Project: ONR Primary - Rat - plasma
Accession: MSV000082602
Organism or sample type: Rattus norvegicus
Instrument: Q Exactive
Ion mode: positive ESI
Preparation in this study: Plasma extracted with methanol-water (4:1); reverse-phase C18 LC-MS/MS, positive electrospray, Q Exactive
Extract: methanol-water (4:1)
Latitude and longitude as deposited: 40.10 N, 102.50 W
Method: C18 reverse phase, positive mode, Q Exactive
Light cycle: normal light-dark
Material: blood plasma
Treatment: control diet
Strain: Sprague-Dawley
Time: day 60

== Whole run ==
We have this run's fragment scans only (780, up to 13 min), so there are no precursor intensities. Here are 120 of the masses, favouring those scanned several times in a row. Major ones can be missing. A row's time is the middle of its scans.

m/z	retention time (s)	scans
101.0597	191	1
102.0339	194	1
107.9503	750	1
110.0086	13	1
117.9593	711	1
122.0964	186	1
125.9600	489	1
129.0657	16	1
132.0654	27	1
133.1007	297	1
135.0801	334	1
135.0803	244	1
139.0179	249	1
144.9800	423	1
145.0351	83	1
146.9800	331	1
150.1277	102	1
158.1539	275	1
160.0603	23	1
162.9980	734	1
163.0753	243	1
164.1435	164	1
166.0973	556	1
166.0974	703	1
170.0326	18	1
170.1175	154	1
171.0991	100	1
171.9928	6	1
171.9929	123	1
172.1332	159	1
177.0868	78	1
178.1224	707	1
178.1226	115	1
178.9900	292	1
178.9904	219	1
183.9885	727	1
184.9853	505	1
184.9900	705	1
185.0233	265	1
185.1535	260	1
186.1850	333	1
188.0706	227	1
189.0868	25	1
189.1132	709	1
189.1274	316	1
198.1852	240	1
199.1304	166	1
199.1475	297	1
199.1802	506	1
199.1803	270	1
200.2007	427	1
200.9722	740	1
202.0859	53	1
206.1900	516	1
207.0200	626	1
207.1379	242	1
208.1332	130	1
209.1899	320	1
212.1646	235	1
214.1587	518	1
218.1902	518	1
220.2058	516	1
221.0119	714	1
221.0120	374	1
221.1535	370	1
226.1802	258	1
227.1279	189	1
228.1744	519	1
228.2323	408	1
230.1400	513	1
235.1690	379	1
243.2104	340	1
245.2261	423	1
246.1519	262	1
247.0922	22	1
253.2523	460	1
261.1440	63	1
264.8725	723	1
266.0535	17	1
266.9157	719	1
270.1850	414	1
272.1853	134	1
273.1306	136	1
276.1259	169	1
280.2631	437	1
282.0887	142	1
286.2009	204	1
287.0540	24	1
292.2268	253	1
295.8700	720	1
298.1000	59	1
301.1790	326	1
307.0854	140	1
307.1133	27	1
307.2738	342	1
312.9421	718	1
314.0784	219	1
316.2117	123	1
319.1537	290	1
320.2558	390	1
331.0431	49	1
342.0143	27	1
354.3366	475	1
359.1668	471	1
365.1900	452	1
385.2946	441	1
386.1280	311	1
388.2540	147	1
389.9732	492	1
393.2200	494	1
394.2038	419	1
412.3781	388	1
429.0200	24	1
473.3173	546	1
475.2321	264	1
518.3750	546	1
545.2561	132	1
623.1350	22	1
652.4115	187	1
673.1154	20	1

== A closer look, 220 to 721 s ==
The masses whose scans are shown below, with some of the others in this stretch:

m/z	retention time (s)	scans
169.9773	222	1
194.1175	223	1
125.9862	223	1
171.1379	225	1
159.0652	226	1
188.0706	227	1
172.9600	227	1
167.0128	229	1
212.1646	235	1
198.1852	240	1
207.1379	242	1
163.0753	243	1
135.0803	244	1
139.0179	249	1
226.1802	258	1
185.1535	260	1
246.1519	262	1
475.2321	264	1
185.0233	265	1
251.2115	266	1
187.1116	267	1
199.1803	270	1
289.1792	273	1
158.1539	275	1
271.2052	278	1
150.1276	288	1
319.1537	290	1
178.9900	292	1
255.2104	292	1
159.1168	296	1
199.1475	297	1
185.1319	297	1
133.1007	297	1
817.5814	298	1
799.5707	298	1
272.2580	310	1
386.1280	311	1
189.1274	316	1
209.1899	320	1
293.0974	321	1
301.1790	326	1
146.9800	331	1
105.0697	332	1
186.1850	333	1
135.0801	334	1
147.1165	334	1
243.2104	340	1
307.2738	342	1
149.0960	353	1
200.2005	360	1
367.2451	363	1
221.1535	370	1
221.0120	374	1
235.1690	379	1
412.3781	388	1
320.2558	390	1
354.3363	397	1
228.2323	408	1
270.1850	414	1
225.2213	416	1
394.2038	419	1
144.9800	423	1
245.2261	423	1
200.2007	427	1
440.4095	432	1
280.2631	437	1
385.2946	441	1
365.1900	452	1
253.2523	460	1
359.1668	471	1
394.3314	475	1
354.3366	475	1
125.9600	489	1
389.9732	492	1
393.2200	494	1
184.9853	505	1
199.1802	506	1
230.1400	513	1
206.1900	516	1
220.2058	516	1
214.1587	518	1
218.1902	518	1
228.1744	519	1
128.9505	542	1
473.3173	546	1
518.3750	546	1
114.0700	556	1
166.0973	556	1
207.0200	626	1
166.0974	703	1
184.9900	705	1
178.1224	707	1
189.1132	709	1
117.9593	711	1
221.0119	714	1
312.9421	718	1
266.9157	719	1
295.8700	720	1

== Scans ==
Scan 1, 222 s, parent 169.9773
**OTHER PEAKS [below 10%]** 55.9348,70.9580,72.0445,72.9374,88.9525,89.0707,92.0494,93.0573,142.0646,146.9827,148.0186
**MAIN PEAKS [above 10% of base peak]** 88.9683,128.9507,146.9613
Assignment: Reads as inorganic or metal-containing ion. Confidence 0.80.

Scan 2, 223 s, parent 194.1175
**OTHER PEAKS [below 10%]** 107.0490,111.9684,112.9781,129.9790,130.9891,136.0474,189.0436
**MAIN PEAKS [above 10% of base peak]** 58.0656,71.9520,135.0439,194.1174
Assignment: C11H16NO2+; most likely C11H16NO2 as [M]+. No structure assigned. Confidence 0.81.
Peak assignments: 194.1174: C11H16NO2+ precursor; 135.0439: C8H7O2+ (loss of C3H9N); 107.0490: C7H7O+ (loss of C4H9NO); 58.0656: C3H8N+
Candidates for C11H16NO2 [M]+, with the chance of each: (4-carboxyphenyl)methyl-trimethylazanium, C[N+](C)(C)Cc1ccc(C(=O)O)cc1 (0.48); (3-carboxyphenyl)methyl-trimethylazanium, C[N+](C)(C)Cc1cccc(C(=O)O)c1 (0.03); not listed (0.49)

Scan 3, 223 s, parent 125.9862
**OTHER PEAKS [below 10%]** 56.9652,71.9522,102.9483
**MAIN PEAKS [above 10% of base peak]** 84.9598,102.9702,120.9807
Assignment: Probably not a sample metabolite as such: calcium adduct ion, CaC3H4NO2+. Confidence 0.65.

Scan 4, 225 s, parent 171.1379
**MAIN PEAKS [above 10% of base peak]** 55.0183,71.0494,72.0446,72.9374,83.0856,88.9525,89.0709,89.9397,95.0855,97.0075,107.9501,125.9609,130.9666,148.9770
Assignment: Ion formula C10H19O2+; adduct and structure open. This scan alone may not settle the call. Much of the strong signal is not assigned to this ion.

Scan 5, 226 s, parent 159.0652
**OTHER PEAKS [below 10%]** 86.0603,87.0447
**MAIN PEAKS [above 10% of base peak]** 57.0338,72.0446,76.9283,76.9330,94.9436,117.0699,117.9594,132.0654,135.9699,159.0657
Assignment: Tentative composition C7H11O4+. This scan alone may not settle the call. Much of the strong signal is not assigned to this ion.

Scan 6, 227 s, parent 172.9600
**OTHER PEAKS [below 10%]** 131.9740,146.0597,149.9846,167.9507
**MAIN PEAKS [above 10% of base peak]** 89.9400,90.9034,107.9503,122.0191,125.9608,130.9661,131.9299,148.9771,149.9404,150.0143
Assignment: Reads as inorganic or metal-containing ion. Confidence 0.80.

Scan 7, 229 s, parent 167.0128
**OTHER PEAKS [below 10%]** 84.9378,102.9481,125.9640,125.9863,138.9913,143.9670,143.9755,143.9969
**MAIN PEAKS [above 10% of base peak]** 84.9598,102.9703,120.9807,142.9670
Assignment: Reads as inorganic or metal-containing ion. Confidence 0.80.

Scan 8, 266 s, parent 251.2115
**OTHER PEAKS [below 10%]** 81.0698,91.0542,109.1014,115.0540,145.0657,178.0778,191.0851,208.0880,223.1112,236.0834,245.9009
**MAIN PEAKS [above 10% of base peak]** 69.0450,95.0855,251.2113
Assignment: C15H27N2O+; most likely C15H26N2O as [M+H]+. No structure assigned. Confidence 0.96.
Peak assignments: 251.2113: C15H27N2O+ precursor; 95.0855: C7H11+; 69.0450: C3H5N2+
Candidates for C15H26N2O [M+H]+, with the chance of each: 2-imidazol-1-ylcyclododecan-1-ol, OC1CCCCCCCCCCC1n1ccnc1 (0.46); 2-pyrazol-1-ylcyclododecan-1-ol, OC1CCCCCCCCCCC1n1cccn1 (0.10); 1-imidazol-1-yldodecan-1-one, CCCCCCCCCCCC(=O)n1ccnc1 (0.03); not listed (0.41)

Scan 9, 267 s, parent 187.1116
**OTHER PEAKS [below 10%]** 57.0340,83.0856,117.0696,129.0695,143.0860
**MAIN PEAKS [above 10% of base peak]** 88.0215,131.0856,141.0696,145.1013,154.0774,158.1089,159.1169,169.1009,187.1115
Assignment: Ion formula C13H15O+; adduct and structure open. Confidence 0.99.
Peak assignments: 187.1115: C13H15O+ precursor; 169.1009: C13H13+ (loss of H2O); 159.1169: C12H15+ (loss of CO); 158.1089: C12H14+•; 154.0774: C12H10+•; 145.1013: C11H13+ (loss of C2H2O); 143.0860: C11H11+ (loss of C2H4O); 141.0696: C11H9+ (loss of C2H6O); 131.0856: C10H11+ (loss of C3H4O); 129.0695: C10H9+ (loss of C3H6O); 117.0696: C9H9+ (loss of C4H6O); 83.0856: C6H11+; 57.0340: C3H5O+

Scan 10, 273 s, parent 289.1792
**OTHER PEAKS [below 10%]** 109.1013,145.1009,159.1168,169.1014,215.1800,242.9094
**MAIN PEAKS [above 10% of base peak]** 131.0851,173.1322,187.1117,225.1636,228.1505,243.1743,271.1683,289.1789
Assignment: Ion formula C18H25O3+; adduct and structure open. Confidence 0.99.
Peak assignments: 289.1789: C18H25O3+ precursor; 271.1683: C18H23O2+ (loss of H2O); 243.1743: C17H23O+ (loss of CH2O2); 228.1505: C16H20O+•; 225.1636: C17H21+ (loss of CH2O2 + H2O); 215.1800: C16H23+ (loss of C2H2O3); 187.1117: C13H15O+; 173.1322: C13H17+; 169.1014: C13H13+; 159.1168: C12H15+; 145.1009: C11H13+; 131.0851: C10H11+; 109.1013: C8H13+

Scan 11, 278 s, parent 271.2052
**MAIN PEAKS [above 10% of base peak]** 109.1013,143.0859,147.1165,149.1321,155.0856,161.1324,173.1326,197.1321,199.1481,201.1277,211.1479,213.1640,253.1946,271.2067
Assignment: Ion formula C19H27O+; adduct and structure open. Confidence 1.00.
Peak assignments: 271.2067: C19H27O+ precursor; 253.1946: C19H25+ (loss of H2O); 213.1640: C16H21+ (loss of C3H6O); 211.1479: C16H19+ (loss of C3H8O); 201.1277: C14H17O+ (loss of C5H10); 199.1481: C15H19+ (loss of C4H8O); 197.1321: C15H17+ (loss of C4H10O); 173.1326: C13H17+ (loss of C6H10O); 161.1324: C12H17+; 155.0856: C12H11+; 149.1321: C11H17+; 147.1165: C11H15+; 143.0859: C11H11+; 109.1013: C8H13+

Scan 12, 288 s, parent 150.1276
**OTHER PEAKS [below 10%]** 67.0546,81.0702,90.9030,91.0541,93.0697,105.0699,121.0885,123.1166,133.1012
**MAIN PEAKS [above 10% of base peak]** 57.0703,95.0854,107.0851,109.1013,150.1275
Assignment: Ion formula C10H16N+; adduct and structure open. Confidence 1.00.
Peak assignments: 150.1275: C10H16N+ precursor; 133.1012: C10H13+ (loss of NH3); 123.1166: C9H15+ (loss of HCN); 121.0885: C8H11N+•; 109.1013: C8H13+ (loss of C2H3N); 107.0851: C8H11+ (loss of C2H5N); 105.0699: C8H9+ (loss of C2H7N); 95.0854: C7H11+ (loss of C3H5N); 93.0697: C7H9+ (loss of C3H7N); 91.0541: C7H7+ (loss of C3H9N); 81.0702: C6H9+ (loss of C4H7N); 67.0546: C5H7+ (loss of C5H9N); 57.0703: C4H9+ (loss of C6H7N)

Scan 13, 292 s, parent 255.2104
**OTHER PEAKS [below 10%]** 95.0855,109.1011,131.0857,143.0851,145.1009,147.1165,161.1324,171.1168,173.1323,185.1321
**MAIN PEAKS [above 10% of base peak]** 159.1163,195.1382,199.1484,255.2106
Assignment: Ion formula C19H27+; adduct and structure open. Confidence 1.00.
Peak assignments: 255.2106: C19H27+ precursor; 199.1484: C15H19+ (loss of C4H8); 185.1321: C14H17+ (loss of C5H10); 173.1323: C13H17+ (loss of C6H10); 171.1168: C13H15+ (loss of C6H12); 161.1324: C12H17+ (loss of C7H10); 159.1163: C12H15+ (loss of C7H12); 147.1165: C11H15+; 145.1009: C11H13+; 143.0851: C11H11+; 131.0857: C10H11+; 109.1011: C8H13+; 95.0855: C7H11+

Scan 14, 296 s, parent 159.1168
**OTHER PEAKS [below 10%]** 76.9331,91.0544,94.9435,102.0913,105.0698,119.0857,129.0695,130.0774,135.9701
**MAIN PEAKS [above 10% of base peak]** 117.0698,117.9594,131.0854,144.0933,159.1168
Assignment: Ion formula C12H15+; adduct and structure open. Confidence 1.00.
Peak assignments: 159.1168: C12H15+ precursor; 144.0933: C11H12+•; 131.0854: C10H11+ (loss of C2H4); 130.0774: C10H10+•; 129.0695: C10H9+ (loss of C2H6); 119.0857: C9H11+ (loss of C3H4); 117.0698: C9H9+ (loss of C3H6); 105.0698: C8H9+ (loss of C4H6); 91.0544: C7H7+ (loss of C5H8)

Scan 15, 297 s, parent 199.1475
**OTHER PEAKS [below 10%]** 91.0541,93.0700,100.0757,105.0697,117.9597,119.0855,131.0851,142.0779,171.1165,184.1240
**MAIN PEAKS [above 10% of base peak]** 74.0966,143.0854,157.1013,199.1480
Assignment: Ion formula C15H19+; adduct and structure open. Confidence 1.00.
Peak assignments: 199.1480: C15H19+ precursor; 184.1240: C14H16+•; 171.1165: C13H15+ (loss of C2H4); 157.1013: C12H13+ (loss of C3H6); 143.0854: C11H11+ (loss of C4H8); 131.0851: C10H11+ (loss of C5H8); 119.0855: C9H11+ (loss of C6H8); 105.0697: C8H9+ (loss of C7H10); 93.0700: C7H9+; 91.0541: C7H7+

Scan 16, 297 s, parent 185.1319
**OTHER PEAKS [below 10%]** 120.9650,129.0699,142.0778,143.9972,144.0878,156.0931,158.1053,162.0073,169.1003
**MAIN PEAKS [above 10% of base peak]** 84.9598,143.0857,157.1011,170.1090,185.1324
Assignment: Ion formula C14H17+; adduct and structure open. Confidence 1.00.
Peak assignments: 185.1324: C14H17+ precursor; 170.1090: C13H14+•; 169.1003: C13H13+ (loss of CH4); 157.1011: C12H13+ (loss of C2H4); 156.0931: C12H12+•; 143.0857: C11H11+ (loss of C3H6); 142.0778: C11H10+•; 129.0699: C10H9+ (loss of C4H8)

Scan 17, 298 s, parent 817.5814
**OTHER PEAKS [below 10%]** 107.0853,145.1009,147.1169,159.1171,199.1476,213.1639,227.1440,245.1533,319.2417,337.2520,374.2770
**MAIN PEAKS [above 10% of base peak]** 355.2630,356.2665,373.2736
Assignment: Ion formula C48H81O10+; adduct and structure open. Confidence 1.00. Likely class: Steroids and steroid derivatives.
Peak assignments: 373.2736: C24H37O3+; 355.2630: C24H35O2+; 337.2520: C24H33O+; 319.2417: C24H31+; 245.1533: C16H21O2+; 213.1639: C16H21+; 159.1171: C12H15+

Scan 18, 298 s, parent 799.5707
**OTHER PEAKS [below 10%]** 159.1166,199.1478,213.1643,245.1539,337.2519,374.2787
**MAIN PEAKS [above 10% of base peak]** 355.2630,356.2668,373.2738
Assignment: Ion formula C48H79O9+; adduct and structure open. This ion alone may not settle the call. Confidence 0.95.
Peak assignments: 373.2738: C24H37O3+; 355.2630: C24H35O2+; 337.2519: C24H33O+; 245.1539: C16H21O2+; 213.1643: C16H21+; 199.1478: C15H19+

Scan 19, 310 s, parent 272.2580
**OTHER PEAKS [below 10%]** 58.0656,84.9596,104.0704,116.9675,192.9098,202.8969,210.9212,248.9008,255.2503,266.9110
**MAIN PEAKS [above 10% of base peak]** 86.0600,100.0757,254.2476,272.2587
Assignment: C16H34NO2+; most likely C16H33NO2 as [M+H]+. No structure assigned. Confidence 0.80.
Peak assignments: 272.2587: C16H34NO2+ precursor; 254.2476: C16H32NO+ (loss of H2O); 104.0704: C4H10NO2+; 100.0757: C5H10NO+; 86.0600: C4H8NO+
Candidates for C16H33NO2 [M+H]+, with the chance of each: CCCCCCCCCCCCN1CCOC(O)C1 (in silico) (0.11); not listed (0.89)

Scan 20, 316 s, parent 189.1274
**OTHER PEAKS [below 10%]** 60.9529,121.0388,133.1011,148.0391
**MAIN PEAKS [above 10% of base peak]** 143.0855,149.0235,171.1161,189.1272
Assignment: Ion formula C13H17O+; adduct and structure open. Confidence 1.00.
Peak assignments: 189.1272: C13H17O+ precursor; 171.1161: C13H15+ (loss of H2O); 143.0855: C11H11+ (loss of C2H6O); 133.1011: C10H13+ (loss of C3H4O)

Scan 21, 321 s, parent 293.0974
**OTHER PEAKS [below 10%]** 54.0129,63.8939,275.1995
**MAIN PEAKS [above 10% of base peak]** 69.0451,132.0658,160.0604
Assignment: Likely EDTA, O=C(O)CN(CCN(CC(=O)O)CC(=O)O)CC(=O)O (C10H16N2O8, [M+H]+). Confidence 0.73. Likely class: Carboxylic acids and derivatives.
Peak assignments: 160.0604: C6H10NO4+; 132.0658: C5H10NO3+; 69.0451: C3H5N2+
Candidates for C10H16N2O8 [M+H]+, with the chance of each: EDTA, O=C(O)CN(CCN(CC(=O)O)CC(=O)O)CC(=O)O (0.73); O=CC(O)N(CCN(CC(=O)O)CC(=O)O)CC(=O)O (0.06); O=COCN(CCN(CC(=O)O)CC(=O)O)CC(=O)O (0.05); CC(=O)ON(CCN(CC(=O)O)CC(=O)O)CC(=O)O (0.05); not listed (0.11)

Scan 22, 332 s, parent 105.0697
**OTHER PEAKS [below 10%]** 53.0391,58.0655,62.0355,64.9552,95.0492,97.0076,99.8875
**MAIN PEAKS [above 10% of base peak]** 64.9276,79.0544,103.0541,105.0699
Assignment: Tentative composition C8H9+. Possibly formed in the source.

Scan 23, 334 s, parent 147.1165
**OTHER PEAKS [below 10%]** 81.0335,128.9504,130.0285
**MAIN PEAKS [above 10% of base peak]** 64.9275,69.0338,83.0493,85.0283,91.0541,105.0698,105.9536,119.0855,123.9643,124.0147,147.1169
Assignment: Tentative composition C11H15+. Much of the strong signal is not assigned to this ion.

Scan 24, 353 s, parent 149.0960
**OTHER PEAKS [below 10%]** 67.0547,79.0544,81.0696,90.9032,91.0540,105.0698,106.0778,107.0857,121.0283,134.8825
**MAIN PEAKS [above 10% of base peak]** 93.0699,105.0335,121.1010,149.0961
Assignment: Ion formula C10H13O+; adduct and structure open. Confidence 1.00.
Peak assignments: 149.0961: C10H13O+ precursor; 121.1010: C9H13+ (loss of CO); 107.0857: C8H11+ (loss of C2H2O); 105.0698: C8H9+ (loss of C2H4O); 105.0335: C7H5O+ (loss of C3H8); 93.0699: C7H9+ (loss of C3H4O); 91.0540: C7H7+ (loss of C3H6O); 81.0696: C6H9+ (loss of C4H4O); 79.0544: C6H7+ (loss of C4H6O)

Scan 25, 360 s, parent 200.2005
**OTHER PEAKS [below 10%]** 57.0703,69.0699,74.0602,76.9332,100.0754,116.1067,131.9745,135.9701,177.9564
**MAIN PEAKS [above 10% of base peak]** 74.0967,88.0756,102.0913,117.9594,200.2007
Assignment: C12H26NO+; most likely C12H25NO as [M+H]+. No structure assigned. Confidence 0.99. Likely class: Fatty Acyls.
Peak assignments: 200.2007: C12H26NO+ precursor; 116.1067: C6H14NO+ (loss of C6H12); 102.0913: C5H12NO+ (loss of C7H14); 100.0754: C5H10NO+; 88.0756: C4H10NO+; 74.0967: C4H12N+; 74.0602: C3H8NO+; 69.0699: C5H9+; 57.0703: C4H9+
Candidates for C12H25NO [M+H]+, with the chance of each: N,N-diethyloctanamide, CCCCCCCC(=O)N(CC)CC (0.09); Dodecanamide, CCCCCCCCCCCC(N)=O (0.07); not listed (0.84)

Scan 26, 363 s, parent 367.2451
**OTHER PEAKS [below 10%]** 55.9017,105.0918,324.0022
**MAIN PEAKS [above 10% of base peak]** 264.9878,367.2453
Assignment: Tentative composition C19H36NaO5+.

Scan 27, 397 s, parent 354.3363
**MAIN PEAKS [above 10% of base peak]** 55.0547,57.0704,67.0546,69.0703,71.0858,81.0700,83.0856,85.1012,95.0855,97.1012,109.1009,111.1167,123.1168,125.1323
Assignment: Ion formula C22H44NO2+; adduct and structure open. Confidence 1.00.
Peak assignments: 125.1323: C9H17+; 123.1168: C9H15+; 111.1167: C8H15+; 109.1009: C8H13+; 97.1012: C7H13+; 95.0855: C7H11+; 85.1012: C6H13+; 83.0856: C6H11+; 81.0700: C6H9+; 71.0858: C5H11+; 69.0703: C5H9+; 67.0546: C5H7+; 57.0704: C4H9+; 55.0547: C4H7+

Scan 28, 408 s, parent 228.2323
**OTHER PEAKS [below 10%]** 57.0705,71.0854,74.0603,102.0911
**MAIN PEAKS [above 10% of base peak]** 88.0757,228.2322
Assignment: Tetradecanamide, CCCCCCCCCCCCCC(N)=O or a close isomer (C14H29NO, [M+H]+). Confidence 0.91. Likely class: Fatty Acyls.
Peak assignments: 228.2322: C14H30NO+ precursor; 102.0911: C5H12NO+; 88.0757: C4H10NO+; 74.0603: C3H8NO+; 71.0854: C5H11+; 57.0705: C4H9+

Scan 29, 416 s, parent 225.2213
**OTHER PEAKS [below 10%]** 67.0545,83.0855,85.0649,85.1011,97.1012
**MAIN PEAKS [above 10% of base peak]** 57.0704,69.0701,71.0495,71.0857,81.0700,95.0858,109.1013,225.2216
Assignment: Ion formula C15H29O+; adduct and structure open. Confidence 1.00.
Peak assignments: 225.2216: C15H29O+ precursor; 109.1013: C8H13+; 97.1012: C7H13+; 95.0858: C7H11+; 85.1011: C6H13+; 85.0649: C5H9O+; 83.0855: C6H11+; 81.0700: C6H9+; 71.0857: C5H11+; 71.0495: C4H7O+; 69.0701: C5H9+; 67.0545: C5H7+; 57.0704: C4H9+

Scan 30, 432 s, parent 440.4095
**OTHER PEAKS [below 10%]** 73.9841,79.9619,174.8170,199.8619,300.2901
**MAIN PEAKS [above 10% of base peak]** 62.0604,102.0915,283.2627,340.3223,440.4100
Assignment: C27H54NO3+; most likely C27H53NO3 as [M+H]+. No structure assigned. Confidence 0.96. Likely class: Fatty Acyls.
Peak assignments: 440.4100: C27H54NO3+ precursor; 300.2901: C18H38NO2+; 283.2627: C18H35O2+; 102.0915: C5H12NO+; 62.0604: C2H8NO+
Candidates for C27H53NO3 [M+H]+, with the chance of each: CCCCCCCCCCCCCCCC(=O)OCCN1C(C)(C)CC(O)CC1(C)C (in silico) (0.20); not listed (0.80)

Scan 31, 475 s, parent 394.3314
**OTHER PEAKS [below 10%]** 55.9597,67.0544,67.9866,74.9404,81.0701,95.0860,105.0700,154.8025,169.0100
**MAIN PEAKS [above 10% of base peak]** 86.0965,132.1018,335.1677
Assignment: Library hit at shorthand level: FA 18:2 amide of leucine | C24H43NO3 | [M+H]+. The chain is known only by its carbons and double bonds. Compound class: N-acyl amide.
Peak assignments: 132.1018: C6H14NO2+; 95.0860: C7H11+; 86.0965: C5H12N+; 81.0701: C6H9+

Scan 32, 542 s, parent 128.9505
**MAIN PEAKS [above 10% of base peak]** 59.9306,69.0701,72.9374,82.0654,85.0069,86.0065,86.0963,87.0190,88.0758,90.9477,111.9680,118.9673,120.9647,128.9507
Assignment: No annotation.

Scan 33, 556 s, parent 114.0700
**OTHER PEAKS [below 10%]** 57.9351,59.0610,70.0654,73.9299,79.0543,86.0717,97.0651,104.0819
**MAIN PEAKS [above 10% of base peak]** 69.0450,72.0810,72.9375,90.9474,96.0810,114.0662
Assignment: Unassigned.

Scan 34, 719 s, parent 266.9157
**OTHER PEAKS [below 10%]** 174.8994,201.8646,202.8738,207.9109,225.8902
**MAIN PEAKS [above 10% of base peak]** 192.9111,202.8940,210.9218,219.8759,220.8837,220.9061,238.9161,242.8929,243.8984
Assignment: Reads as inorganic or metal-containing ion. Confidence 0.80.

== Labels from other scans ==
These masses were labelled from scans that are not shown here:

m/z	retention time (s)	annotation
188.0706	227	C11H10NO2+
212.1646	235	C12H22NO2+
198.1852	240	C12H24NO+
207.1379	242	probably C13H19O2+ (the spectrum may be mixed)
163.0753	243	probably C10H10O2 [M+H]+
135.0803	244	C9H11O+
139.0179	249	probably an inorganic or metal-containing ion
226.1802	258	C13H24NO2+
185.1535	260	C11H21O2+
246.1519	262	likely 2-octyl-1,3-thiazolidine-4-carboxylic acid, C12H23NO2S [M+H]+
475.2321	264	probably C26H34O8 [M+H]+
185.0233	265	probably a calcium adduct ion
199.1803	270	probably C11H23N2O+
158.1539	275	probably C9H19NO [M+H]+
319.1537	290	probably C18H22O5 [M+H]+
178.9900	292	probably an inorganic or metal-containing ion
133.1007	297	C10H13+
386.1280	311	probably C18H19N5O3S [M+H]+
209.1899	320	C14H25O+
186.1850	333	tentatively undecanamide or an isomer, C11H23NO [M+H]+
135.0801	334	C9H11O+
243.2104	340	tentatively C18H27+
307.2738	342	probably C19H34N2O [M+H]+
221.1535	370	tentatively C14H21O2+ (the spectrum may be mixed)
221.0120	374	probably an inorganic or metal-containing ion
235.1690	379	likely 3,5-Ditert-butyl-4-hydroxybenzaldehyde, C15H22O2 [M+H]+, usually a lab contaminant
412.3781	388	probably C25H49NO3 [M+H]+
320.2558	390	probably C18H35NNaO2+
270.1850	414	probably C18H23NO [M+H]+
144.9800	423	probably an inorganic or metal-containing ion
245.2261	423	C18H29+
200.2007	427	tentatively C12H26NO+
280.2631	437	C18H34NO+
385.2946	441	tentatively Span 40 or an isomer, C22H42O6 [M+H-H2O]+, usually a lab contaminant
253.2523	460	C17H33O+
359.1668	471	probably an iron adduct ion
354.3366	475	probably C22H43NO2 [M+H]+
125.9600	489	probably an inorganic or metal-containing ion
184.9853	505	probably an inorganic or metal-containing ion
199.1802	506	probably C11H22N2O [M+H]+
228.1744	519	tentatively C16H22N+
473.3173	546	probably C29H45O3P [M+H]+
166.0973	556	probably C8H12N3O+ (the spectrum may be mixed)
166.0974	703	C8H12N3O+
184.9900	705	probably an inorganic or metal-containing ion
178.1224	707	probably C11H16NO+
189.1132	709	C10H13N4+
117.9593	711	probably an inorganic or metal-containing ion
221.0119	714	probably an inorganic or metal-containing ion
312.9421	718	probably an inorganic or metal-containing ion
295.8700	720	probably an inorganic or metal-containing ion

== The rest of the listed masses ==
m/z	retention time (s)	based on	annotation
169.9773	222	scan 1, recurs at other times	probably an inorganic or metal-containing ion (perhaps background, or a peak's tail)
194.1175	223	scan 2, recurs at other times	probably C11H16NO2 [M]+ (perhaps background, or a peak's tail)
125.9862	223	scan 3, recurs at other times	probably a calcium adduct ion (perhaps background, or a peak's tail)
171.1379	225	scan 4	probably C10H19O2+ (the spectrum may be mixed)
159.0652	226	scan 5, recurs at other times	tentatively C7H11O4+ (the spectrum may be mixed) (perhaps background, or a peak's tail)
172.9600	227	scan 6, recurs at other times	probably an inorganic or metal-containing ion (perhaps background, or a peak's tail)
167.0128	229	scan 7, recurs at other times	probably an inorganic or metal-containing ion (perhaps background, or a peak's tail)
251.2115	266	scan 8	probably C15H26N2O [M+H]+
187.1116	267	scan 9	C13H15O+
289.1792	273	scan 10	C18H25O3+
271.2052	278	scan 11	C19H27O+
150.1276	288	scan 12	C10H16N+
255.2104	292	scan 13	C19H27+
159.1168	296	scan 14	C12H15+
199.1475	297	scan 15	C15H19+
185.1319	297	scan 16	C14H17+
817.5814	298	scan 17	C48H81O10+
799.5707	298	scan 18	probably C48H79O9+
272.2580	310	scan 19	probably C16H33NO2 [M+H]+
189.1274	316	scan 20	C13H17O+
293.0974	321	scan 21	likely EDTA, C10H16N2O8 [M+H]+, usually a lab contaminant
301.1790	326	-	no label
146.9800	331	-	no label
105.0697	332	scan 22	tentatively C8H9+
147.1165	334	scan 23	tentatively C11H15+ (the spectrum may be mixed)
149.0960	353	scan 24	C10H13O+
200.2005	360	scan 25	probably C12H25NO [M+H]+
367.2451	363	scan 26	tentatively C19H36NaO5+
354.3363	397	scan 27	C22H44NO2+
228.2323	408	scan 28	Tetradecanamide or an isomer, C14H29NO [M+H]+, usually a lab contaminant
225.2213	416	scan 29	C15H29O+
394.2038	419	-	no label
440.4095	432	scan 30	probably C27H53NO3 [M+H]+
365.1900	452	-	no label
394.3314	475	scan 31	putatively FA 18:2 amide of leucine, C24H43NO3 [M+H]+
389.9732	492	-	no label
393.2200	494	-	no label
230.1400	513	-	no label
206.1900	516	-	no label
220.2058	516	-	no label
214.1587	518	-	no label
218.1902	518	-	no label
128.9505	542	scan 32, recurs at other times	no label (perhaps background, or a peak's tail)
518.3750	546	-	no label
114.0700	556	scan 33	no label
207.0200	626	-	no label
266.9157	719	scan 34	probably an inorganic or metal-containing ion